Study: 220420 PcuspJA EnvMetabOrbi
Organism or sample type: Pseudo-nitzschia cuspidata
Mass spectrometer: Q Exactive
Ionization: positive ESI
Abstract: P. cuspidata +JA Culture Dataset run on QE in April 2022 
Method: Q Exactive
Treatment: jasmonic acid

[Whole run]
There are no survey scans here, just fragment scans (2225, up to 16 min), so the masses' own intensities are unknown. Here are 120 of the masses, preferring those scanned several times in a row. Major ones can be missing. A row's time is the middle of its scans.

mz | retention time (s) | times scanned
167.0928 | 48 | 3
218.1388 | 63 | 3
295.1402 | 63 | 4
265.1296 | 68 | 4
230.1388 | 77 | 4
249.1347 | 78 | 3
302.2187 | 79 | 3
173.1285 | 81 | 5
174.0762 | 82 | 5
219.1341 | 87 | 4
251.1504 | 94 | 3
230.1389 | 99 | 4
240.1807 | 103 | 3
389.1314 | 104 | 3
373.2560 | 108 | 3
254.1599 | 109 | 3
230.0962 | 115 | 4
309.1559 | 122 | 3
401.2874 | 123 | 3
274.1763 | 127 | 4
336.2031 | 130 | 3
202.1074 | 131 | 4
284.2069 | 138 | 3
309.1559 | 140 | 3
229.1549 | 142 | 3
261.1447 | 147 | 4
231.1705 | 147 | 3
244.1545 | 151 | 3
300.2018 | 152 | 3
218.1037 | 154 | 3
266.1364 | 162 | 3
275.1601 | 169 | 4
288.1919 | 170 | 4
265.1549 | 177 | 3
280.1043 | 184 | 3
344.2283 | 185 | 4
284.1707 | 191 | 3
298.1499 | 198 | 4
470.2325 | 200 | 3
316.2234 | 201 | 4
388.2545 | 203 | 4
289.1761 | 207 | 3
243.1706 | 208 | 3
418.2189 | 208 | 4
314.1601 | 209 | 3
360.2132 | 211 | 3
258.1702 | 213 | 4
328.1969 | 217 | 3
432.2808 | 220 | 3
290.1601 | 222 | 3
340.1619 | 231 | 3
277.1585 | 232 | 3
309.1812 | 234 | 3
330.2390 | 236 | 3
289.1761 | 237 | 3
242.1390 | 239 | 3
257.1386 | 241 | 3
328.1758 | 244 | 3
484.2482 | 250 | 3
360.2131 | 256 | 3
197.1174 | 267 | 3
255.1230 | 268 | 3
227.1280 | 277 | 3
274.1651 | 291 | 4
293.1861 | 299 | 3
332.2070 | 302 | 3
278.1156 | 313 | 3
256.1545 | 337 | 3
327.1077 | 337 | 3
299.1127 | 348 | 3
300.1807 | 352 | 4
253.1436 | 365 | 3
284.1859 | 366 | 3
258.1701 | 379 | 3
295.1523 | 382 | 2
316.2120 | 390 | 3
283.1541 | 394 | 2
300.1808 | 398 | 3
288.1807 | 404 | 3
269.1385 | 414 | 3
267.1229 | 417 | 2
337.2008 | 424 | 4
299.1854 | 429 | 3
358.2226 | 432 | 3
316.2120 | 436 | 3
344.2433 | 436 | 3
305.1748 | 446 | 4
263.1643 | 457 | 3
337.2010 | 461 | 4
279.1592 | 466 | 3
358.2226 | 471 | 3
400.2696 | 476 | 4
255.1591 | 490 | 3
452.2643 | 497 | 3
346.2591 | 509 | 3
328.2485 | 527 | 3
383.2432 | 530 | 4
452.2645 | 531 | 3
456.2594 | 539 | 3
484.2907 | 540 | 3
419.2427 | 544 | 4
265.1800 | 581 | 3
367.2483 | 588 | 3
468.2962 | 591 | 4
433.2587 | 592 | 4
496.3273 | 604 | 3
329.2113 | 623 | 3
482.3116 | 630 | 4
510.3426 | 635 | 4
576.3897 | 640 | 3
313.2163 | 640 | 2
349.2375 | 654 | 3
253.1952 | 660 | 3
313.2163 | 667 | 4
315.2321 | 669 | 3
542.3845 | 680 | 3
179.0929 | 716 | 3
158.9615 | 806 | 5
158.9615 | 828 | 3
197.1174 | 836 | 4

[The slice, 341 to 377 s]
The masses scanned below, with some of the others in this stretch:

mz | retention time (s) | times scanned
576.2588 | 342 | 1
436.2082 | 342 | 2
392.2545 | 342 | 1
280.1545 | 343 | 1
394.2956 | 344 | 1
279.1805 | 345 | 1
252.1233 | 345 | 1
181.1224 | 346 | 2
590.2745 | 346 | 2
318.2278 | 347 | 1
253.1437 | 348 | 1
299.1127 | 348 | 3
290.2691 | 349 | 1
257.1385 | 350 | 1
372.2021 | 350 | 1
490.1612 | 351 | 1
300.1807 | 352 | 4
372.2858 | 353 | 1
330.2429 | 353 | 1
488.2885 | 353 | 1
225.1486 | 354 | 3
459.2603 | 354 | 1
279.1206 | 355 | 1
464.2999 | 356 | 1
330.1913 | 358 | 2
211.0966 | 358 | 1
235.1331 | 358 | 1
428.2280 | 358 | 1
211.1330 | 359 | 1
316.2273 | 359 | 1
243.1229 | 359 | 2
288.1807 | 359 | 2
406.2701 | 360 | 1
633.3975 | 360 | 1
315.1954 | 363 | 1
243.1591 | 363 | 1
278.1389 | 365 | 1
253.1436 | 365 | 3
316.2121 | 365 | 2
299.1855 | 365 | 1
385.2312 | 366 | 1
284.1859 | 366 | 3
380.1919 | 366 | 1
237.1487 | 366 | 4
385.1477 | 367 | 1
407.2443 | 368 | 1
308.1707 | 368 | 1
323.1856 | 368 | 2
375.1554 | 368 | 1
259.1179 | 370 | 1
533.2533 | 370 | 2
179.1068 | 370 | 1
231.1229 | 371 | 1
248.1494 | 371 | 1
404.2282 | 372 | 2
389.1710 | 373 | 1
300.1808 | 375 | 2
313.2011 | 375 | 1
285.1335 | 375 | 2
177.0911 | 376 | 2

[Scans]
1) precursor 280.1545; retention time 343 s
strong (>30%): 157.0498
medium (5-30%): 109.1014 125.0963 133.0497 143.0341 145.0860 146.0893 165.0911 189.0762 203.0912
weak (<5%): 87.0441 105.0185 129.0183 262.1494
Ion formula probably C15H22NO4+.
Peak formulas, by exact mass: m/z 87.0441 C4H7O2+; m/z 105.0185 C3H5O4+; m/z 109.1014 C8H13+; m/z 125.0963 C8H13O+; m/z 129.0183 C5H5O4+; m/z 133.0497 C5H9O4+; m/z 143.0341 C6H7O4+; m/z 145.0860 C7H13O3+; m/z 157.0498 C7H9O4+; m/z 165.0911 C10H13O2+

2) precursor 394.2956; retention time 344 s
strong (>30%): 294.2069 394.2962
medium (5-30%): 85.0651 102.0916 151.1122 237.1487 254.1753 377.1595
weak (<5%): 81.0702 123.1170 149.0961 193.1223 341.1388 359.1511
Ion formula probably C23H40NO4+.
Peak formulas, by exact mass: m/z 81.0702 C6H9+; m/z 85.0651 C5H9O+; m/z 102.0916 C5H12NO+; m/z 123.1170 C9H15+; m/z 149.0961 C10H13O+; m/z 151.1122 C10H15O+; m/z 237.1487 C14H21O3+; m/z 254.1753 C14H24NO3+; m/z 294.2069 C17H28NO3+; m/z 394.2962 C23H40NO4+ (precursor)

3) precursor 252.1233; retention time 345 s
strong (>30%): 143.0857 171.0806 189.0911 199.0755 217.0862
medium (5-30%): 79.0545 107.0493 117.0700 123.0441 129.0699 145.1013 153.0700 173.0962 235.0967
Ion C13H18NO4+, likely [M+NH4]+ of C13H14O4; structure open.
Peak formulas, by exact mass: m/z 79.0545 C6H7+; m/z 107.0493 C7H7O+; m/z 117.0700 C9H9+; m/z 123.0441 C7H7O2+; m/z 129.0699 C10H9+; m/z 143.0857 C11H11+; m/z 145.1013 C11H13+; m/z 153.0700 C12H9+; m/z 171.0806 C12H11O+; m/z 173.0962 C12H13O+ (CH5NO3 lost); m/z 189.0911 C12H13O2+ (CH5NO2 lost); m/z 199.0755 C13H11O2+ (2 H2O + NH3 lost); m/z 217.0862 C13H13O3+ (H2O + NH3 lost); m/z 235.0967 C13H15O4+ (NH3 lost)

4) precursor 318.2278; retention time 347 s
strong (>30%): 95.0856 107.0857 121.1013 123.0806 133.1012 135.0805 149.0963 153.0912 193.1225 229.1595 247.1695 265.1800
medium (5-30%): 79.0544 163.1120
Ion C16H32NO5+, likely [M+NH4]+ of C16H28O5; structure open.
Peak formulas, by exact mass: m/z 79.0544 C6H7+; m/z 95.0856 C7H11+; m/z 107.0857 C8H11+; m/z 135.0805 C9H11O+; m/z 149.0963 C10H13O+; m/z 153.0912 C9H13O2+; m/z 163.1120 C11H15O+; m/z 229.1595 C16H21O+; m/z 247.1695 C16H23O2+; m/z 265.1800 C16H25O3+ (2 H2O + NH3 lost)

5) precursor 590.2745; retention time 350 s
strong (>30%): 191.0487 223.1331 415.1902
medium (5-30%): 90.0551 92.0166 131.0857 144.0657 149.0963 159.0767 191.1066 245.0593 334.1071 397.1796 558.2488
Neutral losses: CH4O to 558.2488. Ranked ion formulas (unconfirmed): C26H44N3O10S+ 0.71. Assuming C26H44N3O10S+: fragment formulas: 558.2488 C25H40N3O9S+, 415.1902 C19H31N2O6S+, 397.1796 C19H29N2O5S+, 334.1071 C12H20N3O6S+, 223.1331 C13H19O3+, 191.1066 C12H15O2+, 159.0767 C6H11N2O3+, 149.0963 C10H13O+, 144.0657 C6H10NO3+, 92.0166 C2H6NOS+, 90.0551 C3H8NO2+. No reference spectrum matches.

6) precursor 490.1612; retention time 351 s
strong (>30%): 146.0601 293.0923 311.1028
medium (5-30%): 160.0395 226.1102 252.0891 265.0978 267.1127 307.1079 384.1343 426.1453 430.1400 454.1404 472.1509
Ion C26H24N3O7+, likely [M+H]+ of C26H23N3O7; structure open.
Peak formulas, by exact mass: m/z 146.0601 C9H8NO+; m/z 160.0395 C9H6NO2+; m/z 265.0978 C16H13N2O2+; m/z 267.1127 C16H15N2O2+; m/z 293.0923 C17H13N2O3+; m/z 307.1079 C18H15N2O3+; m/z 311.1028 C17H15N2O4+; m/z 384.1343 C23H18N3O3+; m/z 426.1453 C25H20N3O4+ (CH2O2 + H2O lost); m/z 430.1400 C24H20N3O5+ (C2H4O2 lost); m/z 454.1404 C26H20N3O5+ (2 H2O lost); m/z 472.1509 C26H22N3O6+ (H2O lost)

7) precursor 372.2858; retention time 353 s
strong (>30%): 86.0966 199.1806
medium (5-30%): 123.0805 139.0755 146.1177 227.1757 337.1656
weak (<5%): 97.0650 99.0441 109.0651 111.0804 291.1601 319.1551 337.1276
Ion C19H38N3O4+, likely [M+H]+ of C19H37N3O4; structure open.
Peak formulas, by exact mass: m/z 86.0966 C5H12N+; m/z 97.0650 C6H9O+; m/z 109.0651 C7H9O+; m/z 139.0755 C8H11O2+; m/z 146.1177 C7H16NO2+; m/z 199.1806 C11H23N2O+; m/z 227.1757 C12H23N2O2+

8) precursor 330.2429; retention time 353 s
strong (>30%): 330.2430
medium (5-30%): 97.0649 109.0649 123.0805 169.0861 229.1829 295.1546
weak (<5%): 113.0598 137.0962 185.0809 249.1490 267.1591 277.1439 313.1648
Composition C21H32NO2+; not identified further.
Peak formulas, by exact mass: m/z 97.0649 C6H9O+; m/z 109.0649 C7H9O+; m/z 113.0598 C6H9O2+; m/z 137.0962 C9H13O+; m/z 229.1829 C16H23N+•; m/z 330.2430 C21H32NO2+ (precursor)

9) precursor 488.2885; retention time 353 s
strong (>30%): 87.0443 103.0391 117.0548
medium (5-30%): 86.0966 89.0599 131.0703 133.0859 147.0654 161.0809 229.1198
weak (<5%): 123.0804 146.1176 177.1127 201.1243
Low-mass fragments fit 161.0809 C7H13O4+, 147.0654 C6H11O4+, 131.0703 C6H11O3+, 117.0548 C5H9O3+, 103.0391 C4H7O3+, 89.0599 C4H9O2+, 87.0443 C4H7O2+, 86.0966 C5H12N+. No formula scored well. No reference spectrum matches.

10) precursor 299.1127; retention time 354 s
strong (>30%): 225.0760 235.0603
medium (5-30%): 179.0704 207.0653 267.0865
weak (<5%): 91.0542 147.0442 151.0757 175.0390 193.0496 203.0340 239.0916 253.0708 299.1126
Ion C14H19O7+, likely [M+H]+ of C14H18O7; structure open.
Peak formulas, by exact mass: m/z 179.0704 C10H11O3+; m/z 193.0496 C10H9O4+; m/z 207.0653 C11H11O4+ (C3H8O3 lost); m/z 225.0760 C11H13O5+ (C3H6O2 lost); m/z 235.0603 C12H11O5+; m/z 267.0865 C13H15O6+ (CH4O lost); m/z 299.1126 C14H19O7+ (precursor)

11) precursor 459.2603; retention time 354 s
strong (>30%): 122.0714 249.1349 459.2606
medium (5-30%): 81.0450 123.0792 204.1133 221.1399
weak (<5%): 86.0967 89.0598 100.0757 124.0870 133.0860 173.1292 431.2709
Low-mass fragments fit 122.0714 C6H8N3+, 81.0450 C4H5N2+. Ranked ion formulas (unconfirmed): C24H35N4O5+ 0.35. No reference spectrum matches.

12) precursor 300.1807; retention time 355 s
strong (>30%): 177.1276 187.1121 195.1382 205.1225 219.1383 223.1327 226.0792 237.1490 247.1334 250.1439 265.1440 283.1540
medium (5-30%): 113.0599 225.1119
Composition C15H26NO5+; not identified further.
Peak formulas, by exact mass: m/z 113.0599 C6H9O2+; m/z 177.1276 C12H17O+; m/z 187.1121 C13H15O+; m/z 195.1382 C12H19O2+; m/z 205.1225 C13H17O2+; m/z 219.1383 C14H19O2+; m/z 223.1327 C13H19O3+ (C2H7NO2 lost); m/z 225.1119 C12H17O4+ (C3H9NO lost); m/z 237.1490 C14H21O3+ (CH5NO2 lost); m/z 247.1334 C15H19O3+ (2 H2O + NH3 lost); m/z 250.1439 C14H20NO3+; m/z 265.1440 C15H21O4+ (H2O + NH3 lost); m/z 283.1540 C15H23O5+ (NH3 lost)

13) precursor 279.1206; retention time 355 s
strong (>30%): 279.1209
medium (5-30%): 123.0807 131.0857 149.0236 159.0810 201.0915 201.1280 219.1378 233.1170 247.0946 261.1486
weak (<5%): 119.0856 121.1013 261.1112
Composition C13H20NaO5+; not identified further. This ion alone may not settle the call.
Peak formulas, by exact mass: m/z 119.0856 C9H11+; m/z 149.0236 C8H5O3+; m/z 159.0810 C11H11O+; m/z 201.0915 C13H13O2+; m/z 247.0946 C12H16NaO4+ (CH4O lost); m/z 279.1209 C13H20NaO5+ (precursor)

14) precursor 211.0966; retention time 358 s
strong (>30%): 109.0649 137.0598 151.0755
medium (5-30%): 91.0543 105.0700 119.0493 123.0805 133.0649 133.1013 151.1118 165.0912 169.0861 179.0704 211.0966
Composition C11H15O4+; not identified further.
Peak formulas, by exact mass: m/z 91.0543 C7H7+; m/z 105.0700 C8H9+; m/z 109.0649 C7H9O+; m/z 119.0493 C8H7O+ (C3H8O3 lost); m/z 133.0649 C9H9O+ (C2H6O3 lost); m/z 137.0598 C8H9O2+ (C3H6O2 lost); m/z 151.0755 C9H11O2+ (C2H4O2 lost); m/z 165.0912 C10H13O2+ (CH2O2 lost); m/z 169.0861 C9H13O3+ (C2H2O lost); m/z 179.0704 C10H11O3+ (CH4O lost); m/z 211.0966 C11H15O4+ (precursor)

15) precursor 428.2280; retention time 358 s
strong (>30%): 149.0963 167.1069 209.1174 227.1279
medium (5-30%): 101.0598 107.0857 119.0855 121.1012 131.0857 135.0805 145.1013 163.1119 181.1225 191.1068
Ion C21H34NO8+, likely [M+NH4]+ of C21H30O8; structure open.
Peak formulas, by exact mass: m/z 101.0598 C5H9O2+; m/z 107.0857 C8H11+; m/z 119.0855 C9H11+; m/z 135.0805 C9H11O+; m/z 145.1013 C11H13+; m/z 149.0963 C10H13O+; m/z 163.1119 C11H15O+; m/z 167.1069 C10H15O2+; m/z 181.1225 C11H17O2+; m/z 191.1068 C12H15O2+; m/z 209.1174 C12H17O3+; m/z 227.1279 C12H19O4+

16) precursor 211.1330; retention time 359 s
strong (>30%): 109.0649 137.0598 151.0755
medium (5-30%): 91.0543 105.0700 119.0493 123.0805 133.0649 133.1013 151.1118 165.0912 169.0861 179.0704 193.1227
Composition C12H19O3+; not identified further.
Peak formulas, by exact mass: m/z 91.0543 C7H7+; m/z 105.0700 C8H9+; m/z 109.0649 C7H9O+; m/z 133.0649 C9H9O+; m/z 137.0598 C8H9O2+ (C4H10O lost); m/z 151.0755 C9H11O2+ (C3H8O lost); m/z 151.1118 C10H15O+ (C2H4O2 lost); m/z 165.0912 C10H13O2+ (C2H6O lost); m/z 169.0861 C9H13O3+ (C3H6 lost); m/z 193.1227 C12H17O2+ (H2O lost)

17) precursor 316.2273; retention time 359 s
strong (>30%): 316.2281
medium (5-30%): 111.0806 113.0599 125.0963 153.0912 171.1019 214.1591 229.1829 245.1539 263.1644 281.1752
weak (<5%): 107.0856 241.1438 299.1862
Ion C20H30NO2+, likely [M+H]+ of C20H29NO2; structure open.
Peak formulas, by exact mass: m/z 107.0856 C8H11+; m/z 111.0806 C7H11O+; m/z 113.0599 C6H9O2+; m/z 125.0963 C8H13O+; m/z 153.0912 C9H13O2+; m/z 214.1591 C15H20N+; m/z 229.1829 C16H23N+•; m/z 245.1539 C16H21O2+ (C4H9N lost); m/z 316.2281 C20H30NO2+ (precursor)

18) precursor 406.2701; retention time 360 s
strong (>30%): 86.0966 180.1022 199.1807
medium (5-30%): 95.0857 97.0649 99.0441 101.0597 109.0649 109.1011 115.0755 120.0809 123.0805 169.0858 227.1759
Ion C22H36N3O4+, likely [M+H]+ of C22H35N3O4; structure open.
Peak formulas, by exact mass: m/z 86.0966 C5H12N+; m/z 95.0857 C7H11+; m/z 97.0649 C6H9O+; m/z 99.0441 C5H7O2+; m/z 101.0597 C5H9O2+; m/z 109.0649 C7H9O+; m/z 109.1011 C8H13+; m/z 115.0755 C6H11O2+; m/z 120.0809 C8H10N+; m/z 169.0858 C9H13O3+; m/z 180.1022 C10H14NO2+; m/z 199.1807 C11H23N2O+; m/z 227.1759 C12H23N2O2+
Structure candidates for C22H35N3O4 [M+H]+, most likely first: COC(=O)C(Cc1ccccc1)NC(=O)C(CC(C)C)NC(=O)C(N)CC(C)C (in silico) (0.19); none of these (0.81)

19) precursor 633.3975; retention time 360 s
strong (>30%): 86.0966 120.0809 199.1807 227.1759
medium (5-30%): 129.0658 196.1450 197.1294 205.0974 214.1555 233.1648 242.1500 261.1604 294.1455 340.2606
Ion C32H53N6O7+, likely [M+H]+ of C32H52N6O7; structure open.
Peak formulas, by exact mass: m/z 86.0966 C5H12N+; m/z 120.0809 C8H10N+; m/z 129.0658 C5H9N2O2+; m/z 196.1450 C10H18N3O+; m/z 197.1294 C10H17N2O2+; m/z 199.1807 C11H23N2O+; m/z 205.0974 C11H13N2O2+; m/z 214.1555 C10H20N3O2+; m/z 227.1759 C12H23N2O2+; m/z 233.1648 C14H21N2O+; m/z 242.1500 C11H20N3O3+; m/z 261.1604 C15H21N2O2+; m/z 294.1455 C14H20N3O4+; m/z 340.2606 C18H34N3O3+

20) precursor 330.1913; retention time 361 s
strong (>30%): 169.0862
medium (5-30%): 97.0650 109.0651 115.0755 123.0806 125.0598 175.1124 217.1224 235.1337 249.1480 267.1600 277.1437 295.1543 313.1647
Composition C16H28NO6+; not identified further.
Peak formulas, by exact mass: m/z 97.0650 C6H9O+; m/z 109.0651 C7H9O+; m/z 115.0755 C6H11O2+; m/z 125.0598 C7H9O2+; m/z 169.0862 C9H13O3+; m/z 175.1124 C12H15O+; m/z 217.1224 C14H17O2+; m/z 235.1337 C14H19O3+; m/z 249.1480 C15H21O3+; m/z 267.1600 C15H23O4+ (CH5NO2 lost); m/z 277.1437 C16H21O4+ (2 H2O + NH3 lost); m/z 295.1543 C16H23O5+ (H2O + NH3 lost); m/z 313.1647 C16H25O6+ (NH3 lost)

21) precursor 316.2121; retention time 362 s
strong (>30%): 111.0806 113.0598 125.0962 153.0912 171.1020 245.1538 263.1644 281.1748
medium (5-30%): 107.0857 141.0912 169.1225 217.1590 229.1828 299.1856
Composition C16H30NO5+; not identified further.
Peak formulas, by exact mass: m/z 107.0857 C8H11+; m/z 111.0806 C7H11O+; m/z 113.0598 C6H9O2+; m/z 125.0962 C8H13O+; m/z 141.0912 C8H13O2+; m/z 153.0912 C9H13O2+; m/z 169.1225 C10H17O2+; m/z 171.1020 C9H15O3+; m/z 217.1590 C15H21O+; m/z 245.1538 C16H21O2+; m/z 263.1644 C16H23O3+ (2 H2O + NH3 lost); m/z 281.1748 C16H25O4+ (H2O + NH3 lost); m/z 299.1856 C16H27O5+ (NH3 lost)

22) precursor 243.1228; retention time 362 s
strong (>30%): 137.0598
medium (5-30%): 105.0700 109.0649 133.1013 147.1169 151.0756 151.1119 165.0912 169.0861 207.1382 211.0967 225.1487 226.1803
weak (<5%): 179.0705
Ion C12H19O5+, likely [M+H]+ of C12H18O5; structure open.
Peak formulas, by exact mass: m/z 105.0700 C8H9+; m/z 109.0649 C7H9O+; m/z 137.0598 C8H9O2+; m/z 147.1169 C11H15+ (CH4O5 lost); m/z 151.0756 C9H11O2+ (C3H8O3 lost); m/z 151.1119 C10H15O+ (C2H4O4 lost); m/z 165.0912 C10H13O2+ (C2H6O3 lost); m/z 169.0861 C9H13O3+ (C3H6O2 lost); m/z 179.0705 C10H11O3+; m/z 211.0967 C11H15O4+ (CH4O lost)

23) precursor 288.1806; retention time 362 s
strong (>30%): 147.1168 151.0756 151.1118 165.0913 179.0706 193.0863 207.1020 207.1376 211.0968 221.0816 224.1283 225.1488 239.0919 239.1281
Composition C14H26NO5+; not identified further.
Peak formulas, by exact mass: m/z 147.1168 C11H15+; m/z 151.0756 C9H11O2+; m/z 151.1118 C10H15O+; m/z 193.0863 C11H13O3+; m/z 207.1020 C12H15O3+; m/z 207.1376 C13H19O2+; m/z 211.0968 C11H15O4+; m/z 224.1283 C12H18NO3+; m/z 225.1488 C13H21O3+ (CH5NO2 lost); m/z 239.1281 C13H19O4+

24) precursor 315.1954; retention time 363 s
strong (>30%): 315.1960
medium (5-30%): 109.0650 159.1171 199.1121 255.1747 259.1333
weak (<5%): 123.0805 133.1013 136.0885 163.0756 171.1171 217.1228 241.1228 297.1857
Composition C20H27O3+; not identified further.
Peak formulas, by exact mass: m/z 109.0650 C7H9O+; m/z 136.0885 C9H12O+•; m/z 159.1171 C12H15+; m/z 163.0756 C10H11O2+; m/z 171.1171 C13H15+; m/z 199.1121 C14H15O+; m/z 217.1228 C14H17O2+ (C6H10O lost); m/z 241.1228 C16H17O2+ (C4H10O lost); m/z 255.1747 C18H23O+ (C2H4O2 lost); m/z 259.1333 C16H19O3+ (C4H8 lost); m/z 297.1857 C20H25O2+ (H2O lost); m/z 315.1960 C20H27O3+ (precursor)

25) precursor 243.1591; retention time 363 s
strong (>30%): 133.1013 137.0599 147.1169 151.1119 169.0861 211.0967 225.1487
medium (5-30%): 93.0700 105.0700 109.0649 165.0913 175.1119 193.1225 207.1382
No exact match. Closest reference: Methyl jasmonate, CCC=CCC1C(=O)CCC1CC(=O)OC ([M+H]+ 225.1485), shifted by +18.0106 (+H2O). That gives C13H23O4+. Treat the relationship as a lead only.
Peak formulas, by exact mass: m/z 93.0700 C7H9+; m/z 105.0700 C8H9+; m/z 109.0649 C7H9O+; m/z 147.1169 C11H15+; m/z 151.1119 C10H15O+ (C3H8O3 lost); m/z 165.0913 C10H13O2+; m/z 169.0861 C9H13O3+ (C4H10O lost); m/z 175.1119 C12H15O+; m/z 193.1225 C12H17O2+; m/z 207.1382 C13H19O2+ (2 H2O lost); m/z 225.1487 C13H21O3+ (H2O lost)

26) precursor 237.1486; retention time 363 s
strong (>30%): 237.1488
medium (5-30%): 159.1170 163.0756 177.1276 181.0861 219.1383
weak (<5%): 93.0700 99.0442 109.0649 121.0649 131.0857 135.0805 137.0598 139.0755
Composition C14H21O3+; not identified further.
Peak formulas, by exact mass: m/z 93.0700 C7H9+; m/z 99.0442 C5H7O2+; m/z 109.0649 C7H9O+; m/z 121.0649 C8H9O+; m/z 135.0805 C9H11O+; m/z 137.0598 C8H9O2+; m/z 139.0755 C8H11O2+ (C6H10O lost); m/z 159.1170 C12H15+ (C2H6O3 lost); m/z 163.0756 C10H11O2+ (C4H10O lost); m/z 177.1276 C12H17O+ (C2H4O2 lost); m/z 181.0861 C10H13O3+ (C4H8 lost); m/z 219.1383 C14H19O2+ (H2O lost); m/z 237.1488 C14H21O3+ (precursor)

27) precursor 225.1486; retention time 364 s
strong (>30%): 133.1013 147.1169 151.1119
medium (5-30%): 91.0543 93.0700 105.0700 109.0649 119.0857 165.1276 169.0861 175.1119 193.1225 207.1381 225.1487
Composition C13H21O3+; not identified further.
Peak formulas, by exact mass: m/z 91.0543 C7H7+; m/z 93.0700 C7H9+; m/z 105.0700 C8H9+; m/z 109.0649 C7H9O+; m/z 119.0857 C9H11+; m/z 147.1169 C11H15+ (C2H6O3 lost); m/z 151.1119 C10H15O+ (C3H6O2 lost); m/z 165.1276 C11H17O+ (C2H4O2 lost); m/z 169.0861 C9H13O3+ (C4H8 lost); m/z 175.1119 C12H15O+; m/z 193.1225 C12H17O2+ (CH4O lost); m/z 207.1381 C13H19O2+ (H2O lost); m/z 225.1487 C13H21O3+ (precursor)

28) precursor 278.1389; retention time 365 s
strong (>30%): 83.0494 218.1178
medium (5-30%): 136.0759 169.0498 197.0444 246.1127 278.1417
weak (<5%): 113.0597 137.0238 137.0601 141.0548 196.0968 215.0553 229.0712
Ion C15H20NO4+, likely [M+H]+ of C15H19NO4; structure open. Class: Carboxylic acids and derivatives.
Peak formulas, by exact mass: m/z 83.0494 C5H7O+; m/z 136.0759 C8H10NO+; m/z 169.0498 C8H9O4+; m/z 218.1178 C13H16NO2+ (C2H4O2 lost); m/z 246.1127 C14H16NO3+ (CH4O lost); m/z 278.1417 C15H20NO4+ (precursor)
Structure candidates for C15H19NO4 [M+H]+, most likely first: CC=C(C)C(=O)NC(Cc1ccc(O)cc1)C(=O)OC (in silico) (0.19); none of these (0.81)

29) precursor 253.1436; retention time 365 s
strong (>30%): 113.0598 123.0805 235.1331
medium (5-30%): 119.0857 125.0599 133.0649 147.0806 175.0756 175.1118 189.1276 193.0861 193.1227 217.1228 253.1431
Composition C14H21O4+; not identified further.
Peak formulas, by exact mass: m/z 113.0598 C6H9O2+; m/z 119.0857 C9H11+; m/z 125.0599 C7H9O2+; m/z 133.0649 C9H9O+; m/z 147.0806 C10H11O+; m/z 175.0756 C11H11O2+; m/z 175.1118 C12H15O+ (C2H6O3 lost); m/z 189.1276 C13H17O+ (CH2O2 + H2O lost); m/z 193.0861 C11H13O3+ (C3H8O lost); m/z 193.1227 C12H17O2+ (C2H4O2 lost); m/z 217.1228 C14H17O2+ (2 H2O lost); m/z 235.1331 C14H19O3+ (H2O lost); m/z 253.1431 C14H21O4+ (precursor)

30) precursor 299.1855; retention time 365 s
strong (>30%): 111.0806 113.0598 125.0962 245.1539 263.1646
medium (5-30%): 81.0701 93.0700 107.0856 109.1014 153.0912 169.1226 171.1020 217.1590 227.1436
Composition C16H27O5+; not identified further.
Peak formulas, by exact mass: m/z 81.0701 C6H9+; m/z 93.0700 C7H9+; m/z 107.0856 C8H11+; m/z 109.1014 C8H13+; m/z 111.0806 C7H11O+; m/z 113.0598 C6H9O2+; m/z 125.0962 C8H13O+; m/z 153.0912 C9H13O2+; m/z 169.1226 C10H17O2+; m/z 171.1020 C9H15O3+; m/z 217.1590 C15H21O+; m/z 227.1436 C16H19O+; m/z 245.1539 C16H21O2+ (3 H2O lost); m/z 263.1646 C16H23O3+ (2 H2O lost)

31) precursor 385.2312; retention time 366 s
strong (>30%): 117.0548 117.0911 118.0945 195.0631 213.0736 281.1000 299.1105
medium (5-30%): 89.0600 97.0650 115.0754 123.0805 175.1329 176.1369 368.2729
Low-mass fragments fit 117.0911 C6H13O2+, 117.0548 C5H9O3+, 115.0754 C6H11O2+, 97.0650 C6H9O+, 89.0600 C4H9O2+. No formula scored well. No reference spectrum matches.

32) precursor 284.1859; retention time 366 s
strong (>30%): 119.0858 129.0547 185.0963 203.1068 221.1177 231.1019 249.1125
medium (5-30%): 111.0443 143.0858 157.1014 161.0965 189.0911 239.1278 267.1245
Ion C15H26NO4+, likely [M+NH4]+ of C15H22O4; structure open.
Peak formulas, by exact mass: m/z 111.0443 C6H7O2+; m/z 119.0858 C9H11+; m/z 129.0547 C6H9O3+; m/z 143.0858 C11H11+; m/z 157.1014 C12H13+; m/z 185.0963 C13H13O+; m/z 189.0911 C12H13O2+; m/z 203.1068 C13H15O2+; m/z 221.1177 C13H17O3+; m/z 239.1278 C13H19O4+ (C2H7N lost)

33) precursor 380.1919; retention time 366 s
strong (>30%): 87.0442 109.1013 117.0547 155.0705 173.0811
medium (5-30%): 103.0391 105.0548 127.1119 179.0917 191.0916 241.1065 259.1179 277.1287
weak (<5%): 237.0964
[M+NH4]+ of C16H26O9; best candidate, uncertain: CC(O)CC(=O)OC(C)CC(=O)OC(C)CC(=O)OC(C)CC(=O)O.
Peak formulas, by exact mass: m/z 87.0442 C4H7O2+; m/z 103.0391 C4H7O3+; m/z 105.0548 C4H9O3+; m/z 109.1013 C8H13+; m/z 117.0547 C5H9O3+; m/z 127.1119 C8H15O+; m/z 155.0705 C8H11O3+; m/z 173.0811 C8H13O4+; m/z 179.0917 C7H15O5+; m/z 191.0916 C8H15O5+; m/z 237.0964 C9H17O7+; m/z 259.1179 C12H19O6+; m/z 277.1287 C12H21O7+
Structure candidates for C16H26O9 [M+NH4]+, most likely first: CC(O)CC(=O)OC(C)CC(=O)OC(C)CC(=O)OC(C)CC(=O)O (0.67); none of these (0.33)

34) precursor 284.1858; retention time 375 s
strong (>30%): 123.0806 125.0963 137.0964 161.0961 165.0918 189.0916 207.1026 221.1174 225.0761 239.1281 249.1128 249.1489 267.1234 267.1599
Ion C15H26NO4+, likely [M+NH4]+ of C15H22O4; structure open.
Peak formulas, by exact mass: m/z 125.0963 C8H13O+; m/z 137.0964 C9H13O+; m/z 165.0918 C10H13O2+; m/z 189.0916 C12H13O2+; m/z 207.1026 C12H15O3+; m/z 221.1174 C13H17O3+; m/z 239.1281 C13H19O4+ (C2H7N lost); m/z 249.1489 C15H21O3+ (H2O + NH3 lost); m/z 267.1599 C15H23O4+ (NH3 lost)

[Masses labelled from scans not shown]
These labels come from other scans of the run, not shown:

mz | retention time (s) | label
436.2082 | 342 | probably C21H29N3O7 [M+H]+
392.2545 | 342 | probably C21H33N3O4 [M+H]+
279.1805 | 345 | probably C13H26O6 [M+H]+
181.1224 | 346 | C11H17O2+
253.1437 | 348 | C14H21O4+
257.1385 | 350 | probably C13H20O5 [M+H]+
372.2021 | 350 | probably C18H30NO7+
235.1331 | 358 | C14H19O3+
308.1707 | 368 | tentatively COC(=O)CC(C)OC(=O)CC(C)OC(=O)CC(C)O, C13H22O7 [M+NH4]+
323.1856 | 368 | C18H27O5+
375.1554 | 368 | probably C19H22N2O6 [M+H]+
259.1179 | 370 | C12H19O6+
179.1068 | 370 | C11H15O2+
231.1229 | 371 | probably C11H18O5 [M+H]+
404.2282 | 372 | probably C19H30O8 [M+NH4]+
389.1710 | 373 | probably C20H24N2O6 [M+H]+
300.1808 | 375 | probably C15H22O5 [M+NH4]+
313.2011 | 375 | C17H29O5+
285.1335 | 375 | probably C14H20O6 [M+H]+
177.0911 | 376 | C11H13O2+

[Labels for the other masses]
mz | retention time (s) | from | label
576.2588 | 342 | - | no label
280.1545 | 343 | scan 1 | tentatively C15H22NO4+
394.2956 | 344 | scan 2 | tentatively C23H40NO4+
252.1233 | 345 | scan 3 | probably C13H14O4 [M+NH4]+
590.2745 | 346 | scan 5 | no label
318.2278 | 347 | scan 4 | probably C16H28O5 [M+NH4]+
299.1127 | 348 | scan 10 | probably C14H18O7 [M+H]+
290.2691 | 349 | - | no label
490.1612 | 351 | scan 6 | probably C26H23N3O7 [M+H]+
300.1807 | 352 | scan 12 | C15H26NO5+
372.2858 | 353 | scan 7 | probably C19H37N3O4 [M+H]+
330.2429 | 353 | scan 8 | C21H32NO2+
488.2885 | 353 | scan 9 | no label
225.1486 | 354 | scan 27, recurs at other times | C13H21O3+ (perhaps background, or a peak's tail)
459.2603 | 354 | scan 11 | no label
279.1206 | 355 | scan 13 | probably C13H20NaO5+
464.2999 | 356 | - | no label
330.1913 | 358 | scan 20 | C16H28NO6+
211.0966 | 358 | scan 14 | C11H15O4+
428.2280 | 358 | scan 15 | probably C21H30O8 [M+NH4]+
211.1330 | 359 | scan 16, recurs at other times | C12H19O3+ (perhaps background, or a peak's tail)
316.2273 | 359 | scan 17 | probably C20H29NO2 [M+H]+
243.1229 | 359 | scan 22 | probably C12H18O5 [M+H]+
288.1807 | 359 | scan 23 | C14H26NO5+
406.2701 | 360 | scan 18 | probably C22H35N3O4 [M+H]+
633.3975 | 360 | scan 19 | probably C32H52N6O7 [M+H]+
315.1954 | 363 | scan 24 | C20H27O3+
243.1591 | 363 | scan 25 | C13H23O4+
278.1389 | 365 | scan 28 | probably C15H19NO4 [M+H]+
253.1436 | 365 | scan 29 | C14H21O4+
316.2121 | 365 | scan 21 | C16H30NO5+
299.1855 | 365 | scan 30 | C16H27O5+
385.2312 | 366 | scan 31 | no label
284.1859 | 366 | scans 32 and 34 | probably C15H22O4 [M+NH4]+
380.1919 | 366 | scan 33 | tentatively CC(O)CC(=O)OC(C)CC(=O)OC(C)CC(=O)OC(C)CC(=O)O, C16H26O9 [M+NH4]+
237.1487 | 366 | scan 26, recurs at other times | C14H21O3+ (perhaps background, or a peak's tail)
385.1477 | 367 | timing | probably [M+Na]+ of the molecule that gives 380.1919 (C16H26O9)
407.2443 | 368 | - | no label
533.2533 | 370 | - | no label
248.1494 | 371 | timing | probably [M+NH4]+ of the molecule that gives 231.1229 (C11H18O5)

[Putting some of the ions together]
- At 366 s, 2 masses probably come from one molecule, tentatively CC(O)CC(=O)OC(C)CC(=O)OC(C)CC(=O)OC(C)CC(=O)O (C16H26O9): 380.1919 [M+NH4]+ and 385.1477 [M+Na]+.
- At 371 s, 2 masses probably come from one molecule, C11H18O5: 231.1229 [M+H]+ and 248.1494 [M+NH4]+.